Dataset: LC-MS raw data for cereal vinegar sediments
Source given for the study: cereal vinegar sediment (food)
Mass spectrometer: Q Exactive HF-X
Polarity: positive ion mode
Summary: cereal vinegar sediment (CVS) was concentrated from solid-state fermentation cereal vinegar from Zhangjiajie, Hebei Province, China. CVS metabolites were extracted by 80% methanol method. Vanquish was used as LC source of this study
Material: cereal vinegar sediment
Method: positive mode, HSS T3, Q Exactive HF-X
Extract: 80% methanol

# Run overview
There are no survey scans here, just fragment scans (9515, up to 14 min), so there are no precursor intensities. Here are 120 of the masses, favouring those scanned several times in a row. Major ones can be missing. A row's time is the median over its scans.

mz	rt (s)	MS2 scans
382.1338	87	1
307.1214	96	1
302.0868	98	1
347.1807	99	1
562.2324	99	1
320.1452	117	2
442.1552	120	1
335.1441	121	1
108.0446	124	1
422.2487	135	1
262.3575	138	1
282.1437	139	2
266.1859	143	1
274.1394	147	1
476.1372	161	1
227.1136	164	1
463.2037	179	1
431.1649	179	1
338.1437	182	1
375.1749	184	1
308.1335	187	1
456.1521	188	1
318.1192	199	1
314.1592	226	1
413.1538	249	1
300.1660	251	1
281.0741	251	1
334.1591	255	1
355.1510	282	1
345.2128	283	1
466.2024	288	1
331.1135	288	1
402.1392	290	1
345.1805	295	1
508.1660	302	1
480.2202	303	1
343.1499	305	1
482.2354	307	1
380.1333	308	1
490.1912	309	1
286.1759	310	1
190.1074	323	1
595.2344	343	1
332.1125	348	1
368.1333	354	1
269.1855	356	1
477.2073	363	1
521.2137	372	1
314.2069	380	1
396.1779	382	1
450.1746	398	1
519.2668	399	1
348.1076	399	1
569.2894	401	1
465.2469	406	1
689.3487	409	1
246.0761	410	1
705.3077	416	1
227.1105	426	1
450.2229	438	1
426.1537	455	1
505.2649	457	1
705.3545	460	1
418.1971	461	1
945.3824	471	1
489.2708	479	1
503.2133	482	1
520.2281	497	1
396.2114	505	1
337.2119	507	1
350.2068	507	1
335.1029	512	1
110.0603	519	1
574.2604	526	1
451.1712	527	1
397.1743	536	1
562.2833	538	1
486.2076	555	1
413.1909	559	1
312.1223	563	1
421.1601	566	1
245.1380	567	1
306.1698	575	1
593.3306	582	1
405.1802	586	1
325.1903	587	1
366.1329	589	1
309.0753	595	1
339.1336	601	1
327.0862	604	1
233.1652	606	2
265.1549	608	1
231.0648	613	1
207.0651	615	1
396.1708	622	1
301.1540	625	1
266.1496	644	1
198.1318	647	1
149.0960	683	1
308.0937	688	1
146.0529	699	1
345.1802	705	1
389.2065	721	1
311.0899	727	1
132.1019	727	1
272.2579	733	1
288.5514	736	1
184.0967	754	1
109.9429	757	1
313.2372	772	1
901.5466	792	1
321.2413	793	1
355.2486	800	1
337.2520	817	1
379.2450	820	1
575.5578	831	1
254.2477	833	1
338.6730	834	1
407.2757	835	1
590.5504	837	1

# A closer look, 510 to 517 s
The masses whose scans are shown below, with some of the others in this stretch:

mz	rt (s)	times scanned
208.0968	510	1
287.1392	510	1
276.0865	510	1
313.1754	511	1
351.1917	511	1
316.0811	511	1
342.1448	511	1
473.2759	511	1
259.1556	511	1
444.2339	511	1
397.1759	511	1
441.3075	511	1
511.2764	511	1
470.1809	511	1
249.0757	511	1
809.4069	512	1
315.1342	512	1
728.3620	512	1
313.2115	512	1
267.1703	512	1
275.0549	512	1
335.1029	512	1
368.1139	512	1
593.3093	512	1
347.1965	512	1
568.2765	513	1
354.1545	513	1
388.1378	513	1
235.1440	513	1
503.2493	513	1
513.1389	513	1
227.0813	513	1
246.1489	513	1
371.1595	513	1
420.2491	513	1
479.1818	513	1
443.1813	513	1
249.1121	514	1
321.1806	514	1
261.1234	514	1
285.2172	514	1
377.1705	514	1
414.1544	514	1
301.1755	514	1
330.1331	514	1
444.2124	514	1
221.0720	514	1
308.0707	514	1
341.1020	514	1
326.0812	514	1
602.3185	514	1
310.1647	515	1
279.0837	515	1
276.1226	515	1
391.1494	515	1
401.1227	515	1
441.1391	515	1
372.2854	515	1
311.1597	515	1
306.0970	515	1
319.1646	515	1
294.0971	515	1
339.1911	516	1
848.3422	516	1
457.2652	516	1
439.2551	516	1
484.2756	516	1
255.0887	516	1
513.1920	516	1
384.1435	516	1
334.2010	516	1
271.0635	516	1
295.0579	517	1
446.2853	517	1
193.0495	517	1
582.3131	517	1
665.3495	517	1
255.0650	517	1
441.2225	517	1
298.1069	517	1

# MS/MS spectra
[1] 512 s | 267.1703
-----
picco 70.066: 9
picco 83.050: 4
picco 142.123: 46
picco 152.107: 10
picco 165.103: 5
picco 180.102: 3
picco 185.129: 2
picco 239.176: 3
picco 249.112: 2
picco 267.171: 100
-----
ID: Ion formula C14H23N2O3+; adduct and structure open. (p = 1.00).
Peaks:
267.171: C14H23N2O3+ (precursor)
239.176: C13H23N2O2+ (CO lost)
185.129: C9H17N2O2+ (C5H6O lost)
180.102: C10H14NO2+ (C4H9NO lost)
165.103: C9H13N2O+
152.107: C9H14NO+
142.123: C8H16NO+
83.050: C5H7O+
70.066: C4H8N+

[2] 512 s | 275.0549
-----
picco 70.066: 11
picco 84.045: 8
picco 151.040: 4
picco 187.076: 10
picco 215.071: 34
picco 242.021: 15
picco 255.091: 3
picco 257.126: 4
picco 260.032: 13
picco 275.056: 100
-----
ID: Probably not a sample metabolite as such: calcium adduct ion, CaC8H15N2O6+. (p = 0.61)

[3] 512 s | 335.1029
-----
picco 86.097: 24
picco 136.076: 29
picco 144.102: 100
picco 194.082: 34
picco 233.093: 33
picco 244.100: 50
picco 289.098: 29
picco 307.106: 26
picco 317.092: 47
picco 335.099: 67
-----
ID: Mass differences fit CH2O2 to 289.098. Small ions: 144.102 C7H14NO2+, 136.076 C8H10NO+, 86.097 C5H12N+. No formula scored well. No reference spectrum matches.

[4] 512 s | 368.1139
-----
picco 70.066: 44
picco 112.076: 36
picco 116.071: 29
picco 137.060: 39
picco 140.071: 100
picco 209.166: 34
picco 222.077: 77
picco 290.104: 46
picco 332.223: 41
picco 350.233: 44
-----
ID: Small ions: 140.071 C7H10NO2+, 116.071 C5H10NO2+, 112.076 C6H10NO+, 70.066 C4H8N+. No formula scored well. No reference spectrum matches.

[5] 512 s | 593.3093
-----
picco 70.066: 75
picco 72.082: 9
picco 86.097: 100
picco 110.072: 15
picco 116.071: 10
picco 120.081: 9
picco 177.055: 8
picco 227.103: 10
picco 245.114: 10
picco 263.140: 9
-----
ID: Small ions: 120.081 C8H10N+, 116.071 C5H10NO2+, 110.072 C5H8N3+, 86.097 C5H12N+, 72.082 C4H10N+, 70.066 C4H8N+. No formula scored well. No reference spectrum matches.

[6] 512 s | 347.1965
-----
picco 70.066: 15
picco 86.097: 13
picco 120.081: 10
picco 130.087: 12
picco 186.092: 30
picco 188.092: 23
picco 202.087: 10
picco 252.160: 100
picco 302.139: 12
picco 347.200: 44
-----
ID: Tentative composition C19H27N2O4+. (p = 0.53).
Peaks:
347.200: C19H27N2O4+ (precursor)
252.160: C14H22NO3+ (C5H5NO lost)
202.087: C12H12NO2+
188.092: C8H14NO4+
186.092: C12H12NO+
130.087: C6H12NO2+
120.081: C8H10N+
86.097: C5H12N+
70.066: C4H8N+

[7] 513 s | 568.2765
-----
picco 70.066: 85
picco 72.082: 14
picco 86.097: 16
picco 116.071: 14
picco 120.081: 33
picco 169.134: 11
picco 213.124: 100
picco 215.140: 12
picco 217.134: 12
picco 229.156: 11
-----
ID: Ion formula C29H38N5O7+; adduct and structure open. (p = 0.98).
Peaks:
229.156: C11H21N2O3+
217.134: C13H17N2O+
215.140: C10H19N2O3+
213.124: C10H17N2O3+
169.134: C9H17N2O+
120.081: C8H10N+
116.071: C5H10NO2+
86.097: C5H12N+
72.082: C4H10N+
70.066: C4H8N+

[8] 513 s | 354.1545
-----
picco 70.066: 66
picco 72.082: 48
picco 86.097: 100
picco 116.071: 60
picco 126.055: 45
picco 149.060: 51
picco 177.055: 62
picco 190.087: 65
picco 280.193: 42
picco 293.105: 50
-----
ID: Likely formula C17H23NO7 ([M+H]+, ion C17H24NO7+). (p = 0.83).
Peaks:
190.087: C11H12NO2+
177.055: C10H9O3+
149.060: C9H9O2+
126.055: C6H8NO2+
116.071: C5H10NO2+
86.097: C5H12N+
72.082: C4H10N+
70.066: C4H8N+

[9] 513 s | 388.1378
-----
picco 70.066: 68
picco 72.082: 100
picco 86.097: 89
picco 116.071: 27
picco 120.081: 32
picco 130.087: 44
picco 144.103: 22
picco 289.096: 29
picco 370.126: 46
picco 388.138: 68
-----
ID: Formula candidates: C20H22NO7+ 0.74; C18H23NNaO7+ 0.12. If right, neutral C20H21NO7, [M+H]+. If C20H22NO7+: peaks explained: 144.103 C7H14NO2+, 130.087 C6H12NO2+, 120.081 C8H10N+, 116.071 C5H10NO2+, 86.097 C5H12N+, 72.082 C4H10N+, 70.066 C4H8N+. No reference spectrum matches.

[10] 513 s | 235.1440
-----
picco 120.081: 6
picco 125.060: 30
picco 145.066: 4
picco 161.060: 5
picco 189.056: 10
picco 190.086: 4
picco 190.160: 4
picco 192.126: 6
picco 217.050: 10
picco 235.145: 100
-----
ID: Tentative composition C13H19N2O2+. This spectrum alone may not be enough to confirm it. (p = 0.75).
Peaks:
235.145: C13H19N2O2+ (precursor)
192.126: C11H16N2O+•
190.086: C11H12NO2+ (C2H7N lost)
161.060: C10H9O2+ (C3H10N2 lost)
145.066: C10H9O+ (C3H10N2O lost)
125.060: C7H9O2+
120.081: C8H10N+

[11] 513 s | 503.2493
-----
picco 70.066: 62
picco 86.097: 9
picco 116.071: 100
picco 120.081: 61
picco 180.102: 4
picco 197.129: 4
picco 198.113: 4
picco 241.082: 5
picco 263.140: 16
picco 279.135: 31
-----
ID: Likely formula C25H34N4O7 ([M+H]+, ion C25H35N4O7+). (p = 0.95).
Peaks:
279.135: C14H19N2O4+
263.140: C14H19N2O3+
241.082: C10H13N2O5+
198.113: C10H16NO3+
120.081: C8H10N+
116.071: C5H10NO2+
86.097: C5H12N+
70.066: C4H8N+

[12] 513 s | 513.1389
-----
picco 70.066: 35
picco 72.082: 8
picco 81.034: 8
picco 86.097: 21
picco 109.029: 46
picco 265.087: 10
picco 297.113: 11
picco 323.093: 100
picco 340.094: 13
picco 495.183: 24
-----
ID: Small ions: 109.029 C6H5O2+, 86.097 C5H12N+, 81.034 C5H5O+, 72.082 C4H10N+, 70.066 C4H8N+. No formula scored well. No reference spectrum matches.

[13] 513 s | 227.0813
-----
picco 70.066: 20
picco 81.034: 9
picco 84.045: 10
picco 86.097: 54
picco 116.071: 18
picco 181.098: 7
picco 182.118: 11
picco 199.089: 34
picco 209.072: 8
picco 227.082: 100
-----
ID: Likely formula C13H10N2O2 ([M+H]+, ion C13H11N2O2+).

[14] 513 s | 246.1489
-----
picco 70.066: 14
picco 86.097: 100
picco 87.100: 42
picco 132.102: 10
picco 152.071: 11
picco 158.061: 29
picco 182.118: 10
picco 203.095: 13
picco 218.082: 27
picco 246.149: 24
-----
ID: Tentative composition C15H20NO2+. (p = 0.72).
Peaks:
246.149: C15H20NO2+ (precursor)
203.095: C12H13NO2+•
182.118: C10H16NO2+ (C5H4 lost)
158.061: C10H8NO+ (C5H12O lost)
152.071: C8H10NO2+ (C7H10 lost)
132.102: C6H14NO2+
86.097: C5H12N+
70.066: C4H8N+

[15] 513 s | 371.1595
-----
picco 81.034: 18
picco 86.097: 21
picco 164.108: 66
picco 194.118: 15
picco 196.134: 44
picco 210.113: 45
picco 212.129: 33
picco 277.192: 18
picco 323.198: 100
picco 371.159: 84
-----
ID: Small ions: 164.108 C10H14NO+, 86.097 C5H12N+, 81.034 C5H5O+. No formula scored well. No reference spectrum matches.

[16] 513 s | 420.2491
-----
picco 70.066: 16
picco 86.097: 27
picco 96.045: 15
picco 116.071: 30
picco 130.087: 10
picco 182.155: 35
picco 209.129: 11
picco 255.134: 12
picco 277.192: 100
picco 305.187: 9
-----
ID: Likely formula C22H33N3O5 ([M+H]+, ion C22H34N3O5+). (p = 0.71). Likely class: Carboxylic acids and derivatives.
Peaks:
305.187: C17H25N2O3+
277.192: C16H25N2O2+
255.134: C12H19N2O4+
209.129: C11H17N2O2+
182.155: C11H20NO+
130.087: C6H12NO2+
116.071: C5H10NO2+
96.045: C5H6NO+
86.097: C5H12N+
70.066: C4H8N+

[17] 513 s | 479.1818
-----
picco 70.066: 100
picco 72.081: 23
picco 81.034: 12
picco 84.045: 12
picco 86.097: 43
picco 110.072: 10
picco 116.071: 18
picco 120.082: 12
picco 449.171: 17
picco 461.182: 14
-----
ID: Small ions: 120.082 C8H10N+, 116.071 C5H10NO2+, 110.072 C5H8N3+, 86.097 C5H12N+, 84.045 C4H6NO+, 81.034 C5H5O+, 72.081 C4H10N+, 70.066 C4H8N+. No formula scored well. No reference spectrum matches.

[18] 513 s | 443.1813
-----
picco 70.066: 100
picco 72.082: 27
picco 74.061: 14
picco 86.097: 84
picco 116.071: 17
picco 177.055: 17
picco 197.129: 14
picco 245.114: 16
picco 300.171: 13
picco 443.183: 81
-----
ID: Formula candidates: C23H27N2O7+ 0.62. If right, neutral C23H26N2O7, [M+H]+. If C23H27N2O7+: assigned ions: 245.114 C10H17N2O5+, 197.129 C10H17N2O2+, 177.055 C10H9O3+, 116.071 C5H10NO2+, 86.097 C5H12N+, 74.061 C3H8NO+, 72.082 C4H10N+, 70.066 C4H8N+. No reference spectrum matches.

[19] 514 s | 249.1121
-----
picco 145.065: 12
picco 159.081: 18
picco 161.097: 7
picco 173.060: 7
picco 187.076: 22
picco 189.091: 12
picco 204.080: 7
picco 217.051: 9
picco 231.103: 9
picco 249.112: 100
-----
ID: Ion formula C14H17O4+; adduct and structure open. (p = 1.00).
Peaks:
249.112: C14H17O4+ (precursor)
231.103: C14H15O3+ (H2O lost)
204.080: C12H12O3+•
189.091: C12H13O2+ (C2H4O2 lost)
187.076: C12H11O2+ (C2H6O2 lost)
173.060: C11H9O2+ (C3H8O2 lost)
161.097: C11H13O+ (C3H4O3 lost)
159.081: C11H11O+ (C3H6O3 lost)
145.065: C10H9O+

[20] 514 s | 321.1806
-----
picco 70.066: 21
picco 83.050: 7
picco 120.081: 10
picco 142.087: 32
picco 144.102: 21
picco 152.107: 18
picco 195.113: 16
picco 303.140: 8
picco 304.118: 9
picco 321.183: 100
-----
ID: Ion formula C17H25N2O4+; adduct and structure open. Another ion of the same compound would help confirm this. (p = 0.91).
Peaks:
321.183: C17H25N2O4+ (precursor)
195.113: C10H15N2O2+
152.107: C9H14NO+
144.102: C7H14NO2+
142.087: C7H12NO2+
120.081: C8H10N+
83.050: C5H7O+
70.066: C4H8N+

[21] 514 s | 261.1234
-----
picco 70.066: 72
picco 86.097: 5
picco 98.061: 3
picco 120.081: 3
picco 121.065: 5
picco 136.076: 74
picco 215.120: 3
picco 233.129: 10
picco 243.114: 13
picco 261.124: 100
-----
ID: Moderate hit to cyclo(tyrosyl-prolyl), O=C1C(Cc2ccc(O)cc2)N=C(O)C2CCCN12; C14H16N2O3 as [M+H]+. The formula is firmer than the structure.
Peaks:
261.124: C14H17N2O3+ (precursor)
233.129: C13H17N2O2+ (CO lost)
136.076: C8H10NO+
98.061: C5H8NO+
70.066: C4H8N+

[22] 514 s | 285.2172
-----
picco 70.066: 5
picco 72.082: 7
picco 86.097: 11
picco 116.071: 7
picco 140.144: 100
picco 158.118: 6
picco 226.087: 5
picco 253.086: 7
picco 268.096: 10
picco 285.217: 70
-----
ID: Formula candidates: C15H29N2O3+ 0.91. If right, neutral C15H28N2O3, [M+H]+. If C15H29N2O3+: fragments: 158.118 C8H16NO2+, 140.144 C9H18N+, 116.071 C5H10NO2+, 86.097 C5H12N+, 72.082 C4H10N+, 70.066 C4H8N+. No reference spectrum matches.

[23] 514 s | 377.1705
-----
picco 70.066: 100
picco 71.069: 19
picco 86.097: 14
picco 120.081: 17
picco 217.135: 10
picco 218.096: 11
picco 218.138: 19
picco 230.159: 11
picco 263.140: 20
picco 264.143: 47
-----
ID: Tentative composition C19H25N2O6+. Another ion of the same compound would help confirm this. (p = 0.54).
Peaks:
263.140: C14H19N2O3+
217.135: C13H17N2O+
120.081: C8H10N+
86.097: C5H12N+
70.066: C4H8N+

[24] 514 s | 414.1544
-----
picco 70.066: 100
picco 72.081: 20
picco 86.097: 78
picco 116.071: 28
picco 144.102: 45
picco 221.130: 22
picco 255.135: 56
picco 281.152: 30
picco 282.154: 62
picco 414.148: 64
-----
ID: Small ions: 144.102 C7H14NO2+, 116.071 C5H10NO2+, 86.097 C5H12N+, 72.081 C4H10N+, 70.066 C4H8N+. No formula scored well. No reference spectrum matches.

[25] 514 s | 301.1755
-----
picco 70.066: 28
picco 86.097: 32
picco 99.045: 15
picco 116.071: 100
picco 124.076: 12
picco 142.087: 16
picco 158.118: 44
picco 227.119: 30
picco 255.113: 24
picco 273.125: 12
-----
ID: Likely formula C14H24N2O5 ([M+H]+, ion C14H25N2O5+). (p = 0.85).
Peaks:
158.118: C8H16NO2+
142.087: C7H12NO2+
124.076: C7H10NO+
116.071: C5H10NO2+
99.045: C5H7O2+
86.097: C5H12N+
70.066: C4H8N+

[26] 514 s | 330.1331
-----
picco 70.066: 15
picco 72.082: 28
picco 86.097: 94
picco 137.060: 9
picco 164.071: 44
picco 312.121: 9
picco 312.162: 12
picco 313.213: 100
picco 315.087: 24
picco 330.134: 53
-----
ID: Small ions: 86.097 C5H12N+, 72.082 C4H10N+. No formula scored well. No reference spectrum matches.

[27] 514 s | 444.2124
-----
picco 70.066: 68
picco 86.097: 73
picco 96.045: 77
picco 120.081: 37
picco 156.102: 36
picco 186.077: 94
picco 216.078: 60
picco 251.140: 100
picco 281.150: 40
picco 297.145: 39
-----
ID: Formula candidates: C23H30N3O6+ 0.63. If right, neutral C23H29N3O6, [M+H]+. If C23H30N3O6+: peaks explained: 297.145 C14H21N2O5+, 281.150 C14H21N2O4+, 251.140 C13H19N2O3+, 216.078 C11H10N3O2+, 186.077 C8H12NO4+, 156.102 C8H14NO2+, 120.081 C8H10N+, 96.045 C5H6NO+, 86.097 C5H12N+, 70.066 C4H8N+. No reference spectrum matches.

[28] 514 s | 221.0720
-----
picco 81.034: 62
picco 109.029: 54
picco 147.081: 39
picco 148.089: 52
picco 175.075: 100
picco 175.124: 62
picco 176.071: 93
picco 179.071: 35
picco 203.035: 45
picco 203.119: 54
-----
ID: Small ions: 81.034 C5H5O+. No formula scored well. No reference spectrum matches.

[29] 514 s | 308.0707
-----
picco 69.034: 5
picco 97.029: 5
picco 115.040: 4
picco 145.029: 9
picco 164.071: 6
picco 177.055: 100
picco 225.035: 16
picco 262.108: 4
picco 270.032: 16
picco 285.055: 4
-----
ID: Probably not a sample metabolite as such: calcium adduct ion, CaC9H20N2O5S+. (p = 0.51)

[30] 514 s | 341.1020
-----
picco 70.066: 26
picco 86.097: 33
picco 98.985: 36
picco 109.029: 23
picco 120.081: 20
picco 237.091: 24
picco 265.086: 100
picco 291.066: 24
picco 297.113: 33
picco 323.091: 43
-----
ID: Mass differences fit CO2 to 297.113. Small ions: 120.081 C8H10N+, 109.029 C6H5O2+, 86.097 C5H12N+, 70.066 C4H8N+. No formula scored well. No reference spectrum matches.

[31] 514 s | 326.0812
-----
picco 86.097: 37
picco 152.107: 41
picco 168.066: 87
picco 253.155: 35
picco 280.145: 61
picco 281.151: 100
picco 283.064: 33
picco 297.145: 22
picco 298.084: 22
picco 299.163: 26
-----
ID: Small ions: 168.066 C8H10NO3+, 152.107 C9H14NO+, 86.097 C5H12N+. No formula scored well. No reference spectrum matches.

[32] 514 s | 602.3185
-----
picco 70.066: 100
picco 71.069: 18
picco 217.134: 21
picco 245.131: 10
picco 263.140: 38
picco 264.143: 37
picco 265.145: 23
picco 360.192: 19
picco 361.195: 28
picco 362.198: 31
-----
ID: Small ions: 70.066 C4H8N+. No formula scored well. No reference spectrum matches.

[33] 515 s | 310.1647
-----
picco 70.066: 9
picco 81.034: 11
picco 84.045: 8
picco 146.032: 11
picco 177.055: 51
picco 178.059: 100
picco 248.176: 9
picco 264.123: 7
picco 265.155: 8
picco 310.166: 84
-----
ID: Small ions: 84.045 C4H6NO+, 81.034 C5H5O+, 70.066 C4H8N+. No formula scored well. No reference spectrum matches.

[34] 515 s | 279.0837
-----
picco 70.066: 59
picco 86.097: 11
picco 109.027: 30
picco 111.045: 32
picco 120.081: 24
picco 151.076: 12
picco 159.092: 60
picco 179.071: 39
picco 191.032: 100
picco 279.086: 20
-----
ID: Small ions: 159.092 C10H11N2+, 120.081 C8H10N+, 111.045 C6H7O2+, 70.066 C4H8N+. No formula scored well. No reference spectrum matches.

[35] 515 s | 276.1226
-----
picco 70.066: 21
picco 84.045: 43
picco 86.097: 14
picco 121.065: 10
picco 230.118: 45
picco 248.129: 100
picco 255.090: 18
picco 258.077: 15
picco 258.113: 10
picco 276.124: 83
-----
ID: Ion formula C15H18NO4+; adduct and structure open. (p = 0.99).
Peaks:
276.124: C15H18NO4+ (precursor)
258.113: C15H16NO3+ (H2O lost)
248.129: C14H18NO3+ (CO lost)
230.118: C14H16NO2+ (CH2O2 lost)
121.065: C8H9O+
86.097: C5H12N+
84.045: C4H6NO+
70.066: C4H8N+

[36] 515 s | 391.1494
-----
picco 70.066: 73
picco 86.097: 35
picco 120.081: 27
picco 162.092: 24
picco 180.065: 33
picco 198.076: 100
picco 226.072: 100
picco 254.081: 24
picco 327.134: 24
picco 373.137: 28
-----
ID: Tentative composition C19H23N2O7+. (p = 0.56).
Peaks:
327.134: C18H19N2O4+ (CH2O2 + H2O lost)
254.081: C15H12NO3+
226.072: C10H12NO5+
180.065: C9H10NO3+
162.092: C10H12NO+
120.081: C8H10N+
86.097: C5H12N+
70.066: C4H8N+

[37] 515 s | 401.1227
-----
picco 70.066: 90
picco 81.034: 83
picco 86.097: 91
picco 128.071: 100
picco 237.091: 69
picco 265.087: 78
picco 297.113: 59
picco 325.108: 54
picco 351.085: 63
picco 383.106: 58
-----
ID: Small ions: 128.071 C6H10NO2+, 86.097 C5H12N+, 81.034 C5H5O+, 70.066 C4H8N+. No formula scored well. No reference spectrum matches.

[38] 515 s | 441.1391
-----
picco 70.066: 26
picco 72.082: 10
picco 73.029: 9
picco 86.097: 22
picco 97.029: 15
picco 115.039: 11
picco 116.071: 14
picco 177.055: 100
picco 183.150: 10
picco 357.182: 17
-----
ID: Small ions: 116.071 C5H10NO2+, 115.039 C5H7O3+, 97.029 C5H5O2+, 86.097 C5H12N+, 73.029 C3H5O2+, 72.082 C4H10N+, 70.066 C4H8N+. Formula candidates: C17H27N2NaO8P+ 0.19. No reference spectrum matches.

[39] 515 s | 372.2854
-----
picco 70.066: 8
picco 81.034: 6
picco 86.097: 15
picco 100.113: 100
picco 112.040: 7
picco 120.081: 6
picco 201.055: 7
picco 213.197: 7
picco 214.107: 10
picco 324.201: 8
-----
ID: Likely formula C19H37N3O4 ([M+H]+, ion C19H38N3O4+). (p = 0.98).
Peaks:
214.107: C10H16NO4+
213.197: C12H25N2O+
120.081: C8H10N+
112.040: C5H6NO2+
100.113: C6H14N+
86.097: C5H12N+
81.034: C5H5O+
70.066: C4H8N+

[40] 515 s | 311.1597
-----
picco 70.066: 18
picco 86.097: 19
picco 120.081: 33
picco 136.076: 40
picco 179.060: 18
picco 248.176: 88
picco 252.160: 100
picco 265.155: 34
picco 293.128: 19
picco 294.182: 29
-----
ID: Tentative composition C15H23N2O5+. Another ion of the same compound would help confirm this. (p = 0.62).
Peaks:
293.128: C15H19NO5+•
265.155: C14H21N2O3+ (CH2O2 lost)
252.160: C14H22NO3+ (CHNO2 lost)
179.060: C12H7N2+
136.076: C8H10NO+
120.081: C8H10N+
86.097: C5H12N+
70.066: C4H8N+

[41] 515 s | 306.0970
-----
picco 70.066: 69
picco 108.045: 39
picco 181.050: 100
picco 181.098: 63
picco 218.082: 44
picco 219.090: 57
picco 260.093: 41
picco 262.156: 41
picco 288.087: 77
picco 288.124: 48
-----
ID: Ion formula C15H16NO6+; adduct and structure open. (p = 0.97).
Peaks:
288.087: C15H14NO5+ (H2O lost)
260.093: C14H14NO4+ (CH2O2 lost)
219.090: C12H13NO3+•
218.082: C12H12NO3+ (C3H4O3 lost)
181.050: C9H9O4+
108.045: C6H6NO+
70.066: C4H8N+

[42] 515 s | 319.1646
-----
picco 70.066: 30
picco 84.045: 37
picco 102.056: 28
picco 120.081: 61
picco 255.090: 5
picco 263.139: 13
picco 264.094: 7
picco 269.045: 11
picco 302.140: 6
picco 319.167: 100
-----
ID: Tentative composition C17H23N2O4+. (p = 0.84).
Peaks:
319.167: C17H23N2O4+ (precursor)
302.140: C17H20NO4+ (NH3 lost)
120.081: C8H10N+
102.056: C4H8NO2+
84.045: C4H6NO+
70.066: C4H8N+

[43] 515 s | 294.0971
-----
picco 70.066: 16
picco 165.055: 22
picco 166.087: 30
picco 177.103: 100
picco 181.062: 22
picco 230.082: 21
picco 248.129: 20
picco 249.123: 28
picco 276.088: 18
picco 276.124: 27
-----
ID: Tentative composition C14H16NO6+.

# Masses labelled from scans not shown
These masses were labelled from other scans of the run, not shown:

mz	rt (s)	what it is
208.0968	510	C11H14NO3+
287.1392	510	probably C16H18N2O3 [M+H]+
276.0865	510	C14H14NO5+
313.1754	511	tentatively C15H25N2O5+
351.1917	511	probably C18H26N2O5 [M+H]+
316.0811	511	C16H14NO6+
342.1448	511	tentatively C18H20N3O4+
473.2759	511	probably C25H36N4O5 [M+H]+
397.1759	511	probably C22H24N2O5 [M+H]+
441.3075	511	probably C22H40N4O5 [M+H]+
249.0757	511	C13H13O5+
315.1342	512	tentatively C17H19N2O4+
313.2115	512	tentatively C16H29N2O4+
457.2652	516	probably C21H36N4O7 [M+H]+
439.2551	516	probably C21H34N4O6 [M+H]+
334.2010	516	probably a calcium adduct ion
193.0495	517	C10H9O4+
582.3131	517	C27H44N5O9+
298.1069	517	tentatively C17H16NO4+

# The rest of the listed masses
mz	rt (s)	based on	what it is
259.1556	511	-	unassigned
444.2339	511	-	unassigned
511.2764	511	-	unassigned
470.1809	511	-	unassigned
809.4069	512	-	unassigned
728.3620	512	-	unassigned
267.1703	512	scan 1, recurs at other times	C14H23N2O3+ (perhaps background, or a peak's tail)
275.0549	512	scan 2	probably a calcium adduct ion
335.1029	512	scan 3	unassigned
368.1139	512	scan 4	unassigned
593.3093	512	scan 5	unassigned
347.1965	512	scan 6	tentatively C19H27N2O4+
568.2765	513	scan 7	C29H38N5O7+
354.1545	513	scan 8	probably C17H23NO7 [M+H]+
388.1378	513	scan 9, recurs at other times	unassigned (perhaps background, or a peak's tail)
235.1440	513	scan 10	tentatively C13H19N2O2+
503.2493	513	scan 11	probably C25H34N4O7 [M+H]+
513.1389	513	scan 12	unassigned
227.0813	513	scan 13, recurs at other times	probably C13H10N2O2 [M+H]+ (perhaps background, or a peak's tail)
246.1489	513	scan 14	tentatively C15H20NO2+
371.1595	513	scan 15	unassigned
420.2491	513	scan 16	probably C22H33N3O5 [M+H]+
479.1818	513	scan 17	unassigned
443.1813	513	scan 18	unassigned
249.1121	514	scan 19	C14H17O4+
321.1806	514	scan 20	probably C17H25N2O4+
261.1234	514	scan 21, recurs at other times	tentatively cyclo(tyrosyl-prolyl) or an isomer, C14H16N2O3 [M+H]+ (perhaps background, or a peak's tail)
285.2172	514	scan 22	unassigned
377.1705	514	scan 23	tentatively C19H25N2O6+
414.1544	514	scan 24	unassigned
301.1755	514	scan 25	probably C14H24N2O5 [M+H]+
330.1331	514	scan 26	unassigned
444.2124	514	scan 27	unassigned
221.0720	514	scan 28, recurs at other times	unassigned (perhaps background, or a peak's tail)
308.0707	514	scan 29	probably a calcium adduct ion
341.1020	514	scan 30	unassigned
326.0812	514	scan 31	unassigned
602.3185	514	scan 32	unassigned
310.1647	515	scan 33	unassigned
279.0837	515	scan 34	unassigned
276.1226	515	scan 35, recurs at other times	C15H18NO4+ (perhaps background, or a peak's tail)
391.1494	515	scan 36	tentatively C19H23N2O7+
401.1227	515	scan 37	unassigned
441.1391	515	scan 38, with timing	probably [M+2Na-H]+ of the molecule that gives 397.1759 (C22H24N2O5)
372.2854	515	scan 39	probably C19H37N3O4 [M+H]+
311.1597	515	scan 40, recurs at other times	tentatively C15H23N2O5+ (perhaps background, or a peak's tail)
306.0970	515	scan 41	C15H16NO6+
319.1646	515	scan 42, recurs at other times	tentatively C17H23N2O4+ (perhaps background, or a peak's tail)
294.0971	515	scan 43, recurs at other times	tentatively C14H16NO6+ (perhaps background, or a peak's tail)
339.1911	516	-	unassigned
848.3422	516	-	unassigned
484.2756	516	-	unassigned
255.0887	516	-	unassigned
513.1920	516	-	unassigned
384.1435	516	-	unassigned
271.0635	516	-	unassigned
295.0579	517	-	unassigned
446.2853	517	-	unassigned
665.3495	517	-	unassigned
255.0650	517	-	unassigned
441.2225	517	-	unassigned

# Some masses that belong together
- At 511 s, 2 masses probably come from one molecule, C22H24N2O5: 397.1759 [M+H]+ and 441.1391 [M+2Na-H]+.